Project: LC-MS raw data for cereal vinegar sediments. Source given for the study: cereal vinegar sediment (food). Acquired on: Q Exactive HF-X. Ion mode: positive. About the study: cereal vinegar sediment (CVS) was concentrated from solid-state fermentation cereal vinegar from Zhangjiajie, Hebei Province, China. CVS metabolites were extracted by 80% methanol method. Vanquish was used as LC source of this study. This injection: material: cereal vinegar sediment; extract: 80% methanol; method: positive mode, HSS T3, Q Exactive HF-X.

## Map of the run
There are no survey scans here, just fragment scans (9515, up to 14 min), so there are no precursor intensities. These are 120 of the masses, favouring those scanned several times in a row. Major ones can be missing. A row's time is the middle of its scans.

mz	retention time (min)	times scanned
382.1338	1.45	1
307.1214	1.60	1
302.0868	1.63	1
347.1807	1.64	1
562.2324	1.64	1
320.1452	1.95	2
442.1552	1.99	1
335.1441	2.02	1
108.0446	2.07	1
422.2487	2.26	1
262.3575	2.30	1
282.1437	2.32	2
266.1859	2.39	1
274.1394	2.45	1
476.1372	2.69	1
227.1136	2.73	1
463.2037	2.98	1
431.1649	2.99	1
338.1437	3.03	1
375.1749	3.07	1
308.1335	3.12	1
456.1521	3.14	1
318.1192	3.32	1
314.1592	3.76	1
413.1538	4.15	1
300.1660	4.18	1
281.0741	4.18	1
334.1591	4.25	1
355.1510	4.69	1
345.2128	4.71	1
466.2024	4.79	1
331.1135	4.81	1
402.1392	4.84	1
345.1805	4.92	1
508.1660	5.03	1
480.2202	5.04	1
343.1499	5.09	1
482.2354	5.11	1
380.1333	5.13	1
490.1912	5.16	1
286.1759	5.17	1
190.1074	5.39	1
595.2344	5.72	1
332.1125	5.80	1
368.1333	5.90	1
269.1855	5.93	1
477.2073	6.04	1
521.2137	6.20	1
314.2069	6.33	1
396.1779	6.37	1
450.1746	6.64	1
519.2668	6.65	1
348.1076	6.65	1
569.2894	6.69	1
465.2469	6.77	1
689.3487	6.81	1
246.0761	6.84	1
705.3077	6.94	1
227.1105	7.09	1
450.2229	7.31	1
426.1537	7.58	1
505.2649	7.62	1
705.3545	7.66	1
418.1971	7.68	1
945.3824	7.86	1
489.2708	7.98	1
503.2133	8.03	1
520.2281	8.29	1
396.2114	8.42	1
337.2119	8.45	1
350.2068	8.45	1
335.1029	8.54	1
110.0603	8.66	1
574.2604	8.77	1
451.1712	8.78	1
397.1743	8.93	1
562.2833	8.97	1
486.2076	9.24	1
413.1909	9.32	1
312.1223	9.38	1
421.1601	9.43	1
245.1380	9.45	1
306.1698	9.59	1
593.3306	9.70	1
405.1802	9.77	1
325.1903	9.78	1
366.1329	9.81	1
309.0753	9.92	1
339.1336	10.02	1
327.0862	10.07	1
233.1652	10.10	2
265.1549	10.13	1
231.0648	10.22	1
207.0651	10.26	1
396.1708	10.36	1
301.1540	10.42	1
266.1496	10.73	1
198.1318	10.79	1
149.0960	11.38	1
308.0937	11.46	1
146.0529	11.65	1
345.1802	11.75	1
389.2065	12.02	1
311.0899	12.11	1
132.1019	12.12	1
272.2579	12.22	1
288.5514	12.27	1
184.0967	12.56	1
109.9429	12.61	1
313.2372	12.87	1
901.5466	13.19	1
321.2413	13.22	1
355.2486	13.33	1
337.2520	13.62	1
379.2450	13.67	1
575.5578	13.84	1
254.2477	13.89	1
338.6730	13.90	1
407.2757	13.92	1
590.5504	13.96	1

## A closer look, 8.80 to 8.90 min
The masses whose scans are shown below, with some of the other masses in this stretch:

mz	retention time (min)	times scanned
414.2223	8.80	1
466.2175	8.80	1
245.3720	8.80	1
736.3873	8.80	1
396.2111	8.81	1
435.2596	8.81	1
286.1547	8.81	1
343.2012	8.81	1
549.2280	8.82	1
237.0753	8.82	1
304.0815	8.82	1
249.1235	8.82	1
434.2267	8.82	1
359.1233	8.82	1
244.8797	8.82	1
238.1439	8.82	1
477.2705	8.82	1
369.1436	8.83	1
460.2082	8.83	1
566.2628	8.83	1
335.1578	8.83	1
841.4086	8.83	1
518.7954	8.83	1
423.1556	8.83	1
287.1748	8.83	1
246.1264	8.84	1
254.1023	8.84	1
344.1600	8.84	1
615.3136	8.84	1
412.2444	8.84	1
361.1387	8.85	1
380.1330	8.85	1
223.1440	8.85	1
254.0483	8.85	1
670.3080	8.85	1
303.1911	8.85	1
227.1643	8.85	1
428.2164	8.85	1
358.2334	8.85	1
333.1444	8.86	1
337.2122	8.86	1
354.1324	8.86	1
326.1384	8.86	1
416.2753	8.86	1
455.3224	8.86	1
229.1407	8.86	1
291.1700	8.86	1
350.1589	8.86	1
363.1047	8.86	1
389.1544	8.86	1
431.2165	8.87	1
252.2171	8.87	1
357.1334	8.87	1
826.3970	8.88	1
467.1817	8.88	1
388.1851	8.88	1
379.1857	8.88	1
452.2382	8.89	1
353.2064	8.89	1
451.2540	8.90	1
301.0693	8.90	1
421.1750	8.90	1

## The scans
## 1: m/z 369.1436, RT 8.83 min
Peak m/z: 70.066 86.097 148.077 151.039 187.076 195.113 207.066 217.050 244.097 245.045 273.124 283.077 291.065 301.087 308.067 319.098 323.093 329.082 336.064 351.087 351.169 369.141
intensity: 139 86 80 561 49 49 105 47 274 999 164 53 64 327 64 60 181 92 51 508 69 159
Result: Small ions: 86.097 C5H12N+, 70.066 C4H8N+.

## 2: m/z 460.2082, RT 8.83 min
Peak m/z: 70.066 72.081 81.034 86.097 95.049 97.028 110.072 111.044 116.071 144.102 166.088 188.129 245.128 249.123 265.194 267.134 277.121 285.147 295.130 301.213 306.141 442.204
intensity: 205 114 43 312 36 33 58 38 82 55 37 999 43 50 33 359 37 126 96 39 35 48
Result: Small ions: 144.102 C7H14NO2+, 116.071 C5H10NO2+, 110.072 C5H8N3+, 86.097 C5H12N+, 72.081 C4H10N+, 70.066 C4H8N+. Possible markers: 86.097 (leucine or isoleucine immonium), 70.066 (proline immonium).

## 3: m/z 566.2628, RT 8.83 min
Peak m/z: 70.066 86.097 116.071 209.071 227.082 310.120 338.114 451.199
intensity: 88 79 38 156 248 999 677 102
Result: Likely formula C29H35N5O7 ([M+H]+, ion C29H36N5O7+). Confidence 0.98. Class: Carboxylic acids and derivatives.
Fragment ions: 70.066 C4H8N+; 86.097 C5H12N+; 209.071 C13H9N2O+; 227.082 C13H11N2O2+; 310.120 C17H16N3O3+; 338.114 C18H16N3O4+; 451.199 C24H27N4O5+
Possible structures for C29H35N5O7 [M+H]+ (probability): 7% Cc1nc(C(=O)NC(CCC(=O)O)C(=O)NC(CC(C)C)C(=O)N2CCCC2C(=O)O)cc2c1[nH]c1ccccc12 (in silico); 7% CCC(C)C(NC(=O)C(CCC(=O)O)NC(=O)c1cc2c([nH]c3ccccc32)c(C)n1)C(=O)N1CCCC1C(=O)O (in silico); 86% something else

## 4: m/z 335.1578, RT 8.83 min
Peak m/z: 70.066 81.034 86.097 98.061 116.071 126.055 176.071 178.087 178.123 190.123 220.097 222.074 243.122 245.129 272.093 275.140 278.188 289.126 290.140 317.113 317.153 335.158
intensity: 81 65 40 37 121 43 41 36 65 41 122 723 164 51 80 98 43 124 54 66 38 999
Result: Tentative composition C15H24N2NaO5+. Another ion of the same compound would help confirm this. Confidence 0.86.
Fragment ions: 70.066 C4H8N+; 81.034 C5H5O+; 86.097 C5H12N+; 98.061 C5H8NO+; 116.071 C5H10NO2+; 126.055 C6H8NO2+; 176.071 C10H10NO2+; 178.087 C10H12NO2+; 178.123 C11H16NO+; 190.123 C12H16NO+; 220.097 C12H14NO3+; 222.074 C9H13NNaO4+; 243.122 C10H20NaO5+; 245.129 C14H17N2O2+; 275.140 C15H19N2O3+; 335.158 C15H24N2NaO5+ (precursor)

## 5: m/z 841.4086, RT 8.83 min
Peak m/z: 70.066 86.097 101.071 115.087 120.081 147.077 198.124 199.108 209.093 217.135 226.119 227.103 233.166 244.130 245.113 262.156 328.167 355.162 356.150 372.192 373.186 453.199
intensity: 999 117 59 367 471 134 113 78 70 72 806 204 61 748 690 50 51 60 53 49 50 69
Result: Small ions: 147.077 C5H11N2O3+, 120.081 C8H10N+, 115.087 C5H11N2O+, 101.071 C4H9N2O+, 86.097 C5H12N+, 70.066 C4H8N+. Possible markers: 120.081 (phenylalanine immonium), 70.066 (proline immonium).

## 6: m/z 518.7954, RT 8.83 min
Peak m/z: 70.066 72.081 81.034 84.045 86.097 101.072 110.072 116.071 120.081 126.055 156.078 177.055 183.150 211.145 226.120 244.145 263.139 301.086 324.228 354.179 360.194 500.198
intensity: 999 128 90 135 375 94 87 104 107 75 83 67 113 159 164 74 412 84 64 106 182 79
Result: Small ions: 156.078 C6H10N3O2+, 126.055 C6H8NO2+, 120.081 C8H10N+, 116.071 C5H10NO2+, 110.072 C5H8N3+, 101.072 C4H9N2O+, 86.097 C5H12N+, 84.045 C4H6NO+, 81.034 C5H5O+, 72.081 C4H10N+, 70.066 C4H8N+. Possible markers: 86.097 (leucine or isoleucine immonium), 70.066 (proline immonium).

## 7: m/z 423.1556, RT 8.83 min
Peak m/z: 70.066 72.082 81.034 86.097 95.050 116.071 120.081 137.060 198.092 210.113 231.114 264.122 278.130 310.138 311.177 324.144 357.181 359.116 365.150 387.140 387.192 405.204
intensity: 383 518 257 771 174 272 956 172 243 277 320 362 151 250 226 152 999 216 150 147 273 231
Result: Small ions: 120.081 C8H10N+, 116.071 C5H10NO2+, 95.050 C6H7O+, 86.097 C5H12N+, 81.034 C5H5O+, 72.082 C4H10N+, 70.066 C4H8N+. Possible markers: 120.081 (phenylalanine immonium), 86.097 (leucine or isoleucine immonium), 70.066 (proline immonium).

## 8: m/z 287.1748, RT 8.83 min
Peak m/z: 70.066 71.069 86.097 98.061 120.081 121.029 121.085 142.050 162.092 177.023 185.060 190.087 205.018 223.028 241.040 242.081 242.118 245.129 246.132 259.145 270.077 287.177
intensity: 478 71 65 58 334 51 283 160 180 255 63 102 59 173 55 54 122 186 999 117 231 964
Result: Neutral losses: C2H4 to 259.145, C3H6 to 245.129, C2H7N to 242.118. Small ions: 120.081 C8H10N+, 98.061 C5H8NO+, 86.097 C5H12N+, 70.066 C4H8N+. Possible markers: 120.081 (phenylalanine immonium), 70.066 (proline immonium).

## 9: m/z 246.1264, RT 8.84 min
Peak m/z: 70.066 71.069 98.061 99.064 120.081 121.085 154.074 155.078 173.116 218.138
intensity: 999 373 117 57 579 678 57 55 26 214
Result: Small ions: 120.081 C8H10N+, 98.061 C5H8NO+, 70.066 C4H8N+. Possible markers: 120.081 (phenylalanine immonium), 70.066 (proline immonium). Ranked ion formulas (unconfirmed): C10H20N3O2S+, score 0.14.

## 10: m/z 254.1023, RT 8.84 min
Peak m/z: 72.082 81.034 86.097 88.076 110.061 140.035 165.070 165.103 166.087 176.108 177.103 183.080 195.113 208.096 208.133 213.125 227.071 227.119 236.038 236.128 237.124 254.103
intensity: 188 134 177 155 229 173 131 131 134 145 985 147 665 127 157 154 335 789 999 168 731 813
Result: Tentative composition C12H16NO5+. Another ion of the same compound would help confirm this.

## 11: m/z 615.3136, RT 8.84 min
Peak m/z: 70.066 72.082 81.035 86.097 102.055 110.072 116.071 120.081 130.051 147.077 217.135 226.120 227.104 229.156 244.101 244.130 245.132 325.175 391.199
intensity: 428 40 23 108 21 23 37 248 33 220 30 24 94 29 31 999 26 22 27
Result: The ion is C30H43N6O8+. Confidence 0.98. Class: Polypeptides.
Fragment ions: 70.066 C4H8N+; 72.082 C4H10N+; 86.097 C5H12N+; 120.081 C8H10N+; 147.077 C5H11N2O3+; 227.104 C10H15N2O4+; 244.130 C10H18N3O4+

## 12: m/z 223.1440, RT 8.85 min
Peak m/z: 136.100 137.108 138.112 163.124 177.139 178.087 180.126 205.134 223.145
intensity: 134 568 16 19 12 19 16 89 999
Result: The ion is C12H19N2O2+. Confidence 1.00.
Fragment ions: 136.100 C8H12N2+•; 137.108 C8H13N2+; 205.134 C12H17N2O+; 223.145 C12H19N2O2+ (precursor)

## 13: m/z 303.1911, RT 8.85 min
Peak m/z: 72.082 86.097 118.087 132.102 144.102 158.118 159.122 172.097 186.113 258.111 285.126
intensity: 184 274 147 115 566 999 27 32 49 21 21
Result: Likely formula C14H26N2O5 ([M+H]+, ion C14H27N2O5+). Confidence 0.99.
Fragment ions: 72.082 C4H10N+; 86.097 C5H12N+; 118.087 C5H12NO2+; 132.102 C6H14NO2+; 144.102 C7H14NO2+; 158.118 C8H16NO2+; 186.113 C9H16NO3+

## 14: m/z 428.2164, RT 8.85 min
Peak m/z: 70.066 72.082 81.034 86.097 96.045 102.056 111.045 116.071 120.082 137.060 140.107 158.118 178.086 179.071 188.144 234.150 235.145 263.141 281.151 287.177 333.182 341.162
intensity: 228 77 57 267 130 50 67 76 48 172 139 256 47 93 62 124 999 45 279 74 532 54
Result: Small ions: 158.118 C8H16NO2+, 140.107 C8H14NO+, 116.071 C5H10NO2+, 111.045 C6H7O2+, 96.045 C5H6NO+, 86.097 C5H12N+, 81.034 C5H5O+, 72.082 C4H10N+, 70.066 C4H8N+. Possible markers: 86.097 (leucine or isoleucine immonium), 70.066 (proline immonium).

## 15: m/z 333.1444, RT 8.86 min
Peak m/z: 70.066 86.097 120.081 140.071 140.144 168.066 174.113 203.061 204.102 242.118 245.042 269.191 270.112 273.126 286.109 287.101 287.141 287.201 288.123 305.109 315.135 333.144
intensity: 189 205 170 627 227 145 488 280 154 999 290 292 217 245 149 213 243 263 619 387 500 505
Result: Tentative composition C17H21N2O5+. Confidence 0.82.
Fragment ions: 70.066 C4H8N+; 86.097 C5H12N+; 120.081 C8H10N+; 140.071 C7H10NO2+; 168.066 C8H10NO3+; 174.113 C8H16NO3+; 204.102 C12H14NO2+; 242.118 C15H16NO2+; 286.109 C16H16NO4+; 287.141 C16H19N2O3+; 288.123 C16H18NO4+; 315.135 C17H19N2O4+; 333.144 C17H21N2O5+ (precursor)

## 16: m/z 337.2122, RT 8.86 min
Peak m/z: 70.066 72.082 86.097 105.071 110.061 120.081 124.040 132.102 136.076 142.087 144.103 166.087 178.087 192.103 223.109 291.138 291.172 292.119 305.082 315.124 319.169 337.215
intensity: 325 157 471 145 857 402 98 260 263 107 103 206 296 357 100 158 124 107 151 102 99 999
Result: Tentative composition C18H29N2O4+. Confidence 0.72.
Fragment ions: 70.066 C4H8N+; 72.082 C4H10N+; 86.097 C5H12N+; 105.071 C8H9+; 110.061 C6H8NO+; 120.081 C8H10N+; 124.040 C6H6NO2+; 132.102 C6H14NO2+; 136.076 C8H10NO+; 142.087 C7H12NO2+; 144.103 C7H14NO2+; 166.087 C9H12NO2+; 178.087 C10H12NO2+; 192.103 C11H14NO2+; 223.109 C11H15N2O3+; 291.172 C16H23N2O3+; 337.215 C18H29N2O4+ (precursor)

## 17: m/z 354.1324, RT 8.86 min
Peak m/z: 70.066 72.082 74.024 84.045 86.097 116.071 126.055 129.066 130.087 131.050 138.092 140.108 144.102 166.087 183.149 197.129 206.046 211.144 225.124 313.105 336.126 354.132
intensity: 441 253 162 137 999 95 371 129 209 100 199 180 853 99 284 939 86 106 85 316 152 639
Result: Ranked ion formulas (unconfirmed): C12H24N3O7S+, score 0.81. Top candidate: [M+H]+ of C12H23N3O7S. If C12H24N3O7S+: peaks explained: 225.124 C11H17N2O3+, 211.144 C11H19N2O2+, 206.046 C10H8NO4+, 197.129 C10H17N2O2+, 183.149 C10H19N2O+, 166.087 C9H12NO2+, 144.102 C7H14NO2+, 140.108 C8H14NO+, 138.092 C8H12NO+, 131.050 C9H7O+, 130.087 C6H12NO2+, 129.066 C5H9N2O2+, 126.055 C6H8NO2+, 116.071 C5H10NO2+, 86.097 C5H12N+, 84.045 C4H6NO+, 74.024 C2H4NO2+, 72.082 C4H10N+, 70.066 C4H8N+.

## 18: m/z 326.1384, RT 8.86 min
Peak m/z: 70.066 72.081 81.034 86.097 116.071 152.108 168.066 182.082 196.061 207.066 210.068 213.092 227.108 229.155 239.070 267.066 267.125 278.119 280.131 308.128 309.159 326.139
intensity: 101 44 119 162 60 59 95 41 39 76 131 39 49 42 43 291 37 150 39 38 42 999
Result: The ion is C19H20NO4+. Confidence 0.99.
Fragment ions: 70.066 C4H8N+; 72.081 C4H10N+; 81.034 C5H5O+; 86.097 C5H12N+; 116.071 C5H10NO2+; 152.108 C9H14NO+; 168.066 C8H10NO3+; 182.082 C9H12NO3+; 196.061 C9H10NO4+; 207.066 C11H11O4+; 210.068 C14H10O2+•; 213.092 C14H13O2+; 227.108 C15H15O2+; 267.066 C16H11O4+; 278.119 C18H16NO2+; 326.139 C19H20NO4+ (precursor)

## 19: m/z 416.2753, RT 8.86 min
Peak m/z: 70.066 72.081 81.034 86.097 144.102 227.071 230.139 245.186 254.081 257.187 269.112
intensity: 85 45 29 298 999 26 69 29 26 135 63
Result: Likely formula C20H37N3O6 ([M+H]+, ion C20H38N3O6+). Confidence 0.89.
Fragment ions: 70.066 C4H8N+; 72.081 C4H10N+; 86.097 C5H12N+; 144.102 C7H14NO2+; 230.139 C11H20NO4+; 257.187 C13H25N2O3+

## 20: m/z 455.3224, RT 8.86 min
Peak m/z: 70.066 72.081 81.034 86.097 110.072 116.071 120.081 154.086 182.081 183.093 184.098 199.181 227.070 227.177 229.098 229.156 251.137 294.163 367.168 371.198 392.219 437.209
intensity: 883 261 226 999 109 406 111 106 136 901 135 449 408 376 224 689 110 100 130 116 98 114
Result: Tentative composition C23H43N4O5+. Confidence 0.57.
Fragment ions: 70.066 C4H8N+; 72.081 C4H10N+; 81.034 C5H5O+; 86.097 C5H12N+; 110.072 C5H8N3+; 116.071 C5H10NO2+; 120.081 C8H10N+; 182.081 C7H10N4O2+•; 183.093 C12H11N2+; 199.181 C11H23N2O+; 227.177 C12H23N2O2+; 229.098 C13H13N2O2+; 229.156 C11H21N2O3+; 251.137 C8H19N4O5+
Possible structures for C23H42N4O5 [M+H]+ (probability): 13% Ile-Ile-Ile-Pro, CCC(C)C(N)C(=O)NC(C(=O)NC(C(=O)N1CCCC1C(=O)O)C(C)CC)C(C)CC; 4% CC(C)CC(N)C(=O)NC(CC(C)C)C(=O)NC(CC(C)C)C(=O)N1CCCC1C(=O)O; 4% CC(C)CC(N)C(=O)NC(CC(C)C)C(=O)N1CCCC1C(=O)NC(CC(C)C)C(=O)O; 79% something else

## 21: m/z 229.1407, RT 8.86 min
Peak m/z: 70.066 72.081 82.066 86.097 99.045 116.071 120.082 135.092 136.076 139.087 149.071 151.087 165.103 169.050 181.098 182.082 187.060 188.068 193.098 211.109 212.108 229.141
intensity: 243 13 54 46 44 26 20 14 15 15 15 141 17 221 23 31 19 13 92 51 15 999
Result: Small ions: 135.092 C8H11N2+.

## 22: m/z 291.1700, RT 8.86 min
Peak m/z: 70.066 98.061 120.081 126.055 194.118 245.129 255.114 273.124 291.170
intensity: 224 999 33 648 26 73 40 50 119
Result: The ion is C16H23N2O3+. Confidence 0.99. Class: Carboxylic acids and derivatives.
Fragment ions: 70.066 C4H8N+; 98.061 C5H8NO+; 126.055 C6H8NO2+; 245.129 C14H17N2O2+; 291.170 C16H23N2O3+ (precursor)

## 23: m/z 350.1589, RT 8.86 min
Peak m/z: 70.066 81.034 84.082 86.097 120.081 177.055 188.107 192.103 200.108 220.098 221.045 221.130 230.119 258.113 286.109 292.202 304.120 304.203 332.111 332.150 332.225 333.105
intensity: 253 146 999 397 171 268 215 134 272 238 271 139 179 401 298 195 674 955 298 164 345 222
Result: Tentative composition C18H24NO6+. Confidence 0.57.
Fragment ions: 70.066 C4H8N+; 81.034 C5H5O+; 84.082 C5H10N+; 86.097 C5H12N+; 120.081 C8H10N+; 177.055 C10H9O3+; 188.107 C12H14NO+; 192.103 C11H14NO2+; 200.108 C13H14NO+; 220.098 C12H14NO3+; 221.045 C11H9O5+; 230.119 C14H16NO2+; 258.113 C15H16NO3+; 286.109 C16H16NO4+; 304.120 C16H18NO5+; 332.150 C18H22NO5+

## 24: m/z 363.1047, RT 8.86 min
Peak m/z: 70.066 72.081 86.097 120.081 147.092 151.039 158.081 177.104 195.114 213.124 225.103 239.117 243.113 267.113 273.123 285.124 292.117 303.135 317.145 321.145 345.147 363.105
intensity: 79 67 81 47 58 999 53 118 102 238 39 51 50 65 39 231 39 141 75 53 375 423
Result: Small ions: 147.092 C9H11N2+, 86.097 C5H12N+, 72.081 C4H10N+, 70.066 C4H8N+.

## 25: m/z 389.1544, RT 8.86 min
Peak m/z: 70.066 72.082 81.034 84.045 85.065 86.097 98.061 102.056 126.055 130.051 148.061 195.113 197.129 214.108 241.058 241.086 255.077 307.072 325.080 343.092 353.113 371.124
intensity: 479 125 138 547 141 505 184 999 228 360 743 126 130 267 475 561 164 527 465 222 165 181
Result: Likely formula C16H24N2O9 ([M+H]+, ion C16H25N2O9+). Confidence 0.98. Class: Carboxylic acids and derivatives.
Fragment ions: 70.066 C4H8N+; 72.082 C4H10N+; 81.034 C5H5O+; 84.045 C4H6NO+; 85.065 C5H9O+; 86.097 C5H12N+; 98.061 C5H8NO+; 102.056 C4H8NO2+; 126.055 C6H8NO2+; 130.051 C5H8NO3+; 148.061 C5H10NO4+; 195.113 C10H15N2O2+; 197.129 C10H17N2O2+; 214.108 C10H16NO4+; 241.058 C10H11NO6+•; 255.077 C14H11N2O3+; 325.080 C14H15NO8+•; 343.092 C14H17NO9+•; 353.113 C16H19NO8+•

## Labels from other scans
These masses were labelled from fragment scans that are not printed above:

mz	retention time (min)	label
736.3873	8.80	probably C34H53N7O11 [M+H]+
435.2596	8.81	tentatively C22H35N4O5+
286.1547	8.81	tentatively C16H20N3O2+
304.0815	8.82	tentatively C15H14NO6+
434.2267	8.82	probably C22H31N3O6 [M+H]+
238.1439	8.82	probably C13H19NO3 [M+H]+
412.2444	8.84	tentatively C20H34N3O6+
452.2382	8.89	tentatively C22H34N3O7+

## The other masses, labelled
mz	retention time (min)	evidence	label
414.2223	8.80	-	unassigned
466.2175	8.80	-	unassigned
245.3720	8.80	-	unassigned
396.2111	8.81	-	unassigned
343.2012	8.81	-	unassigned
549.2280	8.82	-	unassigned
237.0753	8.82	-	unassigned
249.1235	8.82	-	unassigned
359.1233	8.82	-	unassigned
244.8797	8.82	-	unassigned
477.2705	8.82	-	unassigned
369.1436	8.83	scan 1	unassigned
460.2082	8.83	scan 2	unassigned
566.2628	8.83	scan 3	probably C29H35N5O7 [M+H]+
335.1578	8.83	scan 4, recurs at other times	tentatively C15H24N2NaO5+ (perhaps background, or a peak's tail)
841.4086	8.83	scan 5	unassigned
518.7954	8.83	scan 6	unassigned
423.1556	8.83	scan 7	unassigned
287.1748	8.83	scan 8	unassigned
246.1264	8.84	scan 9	unassigned
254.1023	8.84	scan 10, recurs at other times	tentatively C12H16NO5+ (perhaps background, or a peak's tail)
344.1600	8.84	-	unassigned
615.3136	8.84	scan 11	C30H43N6O8+
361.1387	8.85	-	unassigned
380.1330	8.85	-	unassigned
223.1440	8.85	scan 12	C12H19N2O2+
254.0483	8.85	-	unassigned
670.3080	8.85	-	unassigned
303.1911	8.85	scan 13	probably C14H26N2O5 [M+H]+
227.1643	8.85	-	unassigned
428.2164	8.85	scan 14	unassigned
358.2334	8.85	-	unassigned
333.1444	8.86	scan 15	tentatively C17H21N2O5+
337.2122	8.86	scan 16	tentatively C18H29N2O4+
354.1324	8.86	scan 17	unassigned
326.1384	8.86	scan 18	C19H20NO4+
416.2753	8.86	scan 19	probably C20H37N3O6 [M+H]+
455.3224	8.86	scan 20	tentatively C23H43N4O5+
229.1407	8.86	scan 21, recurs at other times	unassigned (perhaps background, or a peak's tail)
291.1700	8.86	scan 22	C16H23N2O3+
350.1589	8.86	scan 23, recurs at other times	tentatively C18H24NO6+ (perhaps background, or a peak's tail)
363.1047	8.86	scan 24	unassigned
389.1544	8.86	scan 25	probably C16H24N2O9 [M+H]+
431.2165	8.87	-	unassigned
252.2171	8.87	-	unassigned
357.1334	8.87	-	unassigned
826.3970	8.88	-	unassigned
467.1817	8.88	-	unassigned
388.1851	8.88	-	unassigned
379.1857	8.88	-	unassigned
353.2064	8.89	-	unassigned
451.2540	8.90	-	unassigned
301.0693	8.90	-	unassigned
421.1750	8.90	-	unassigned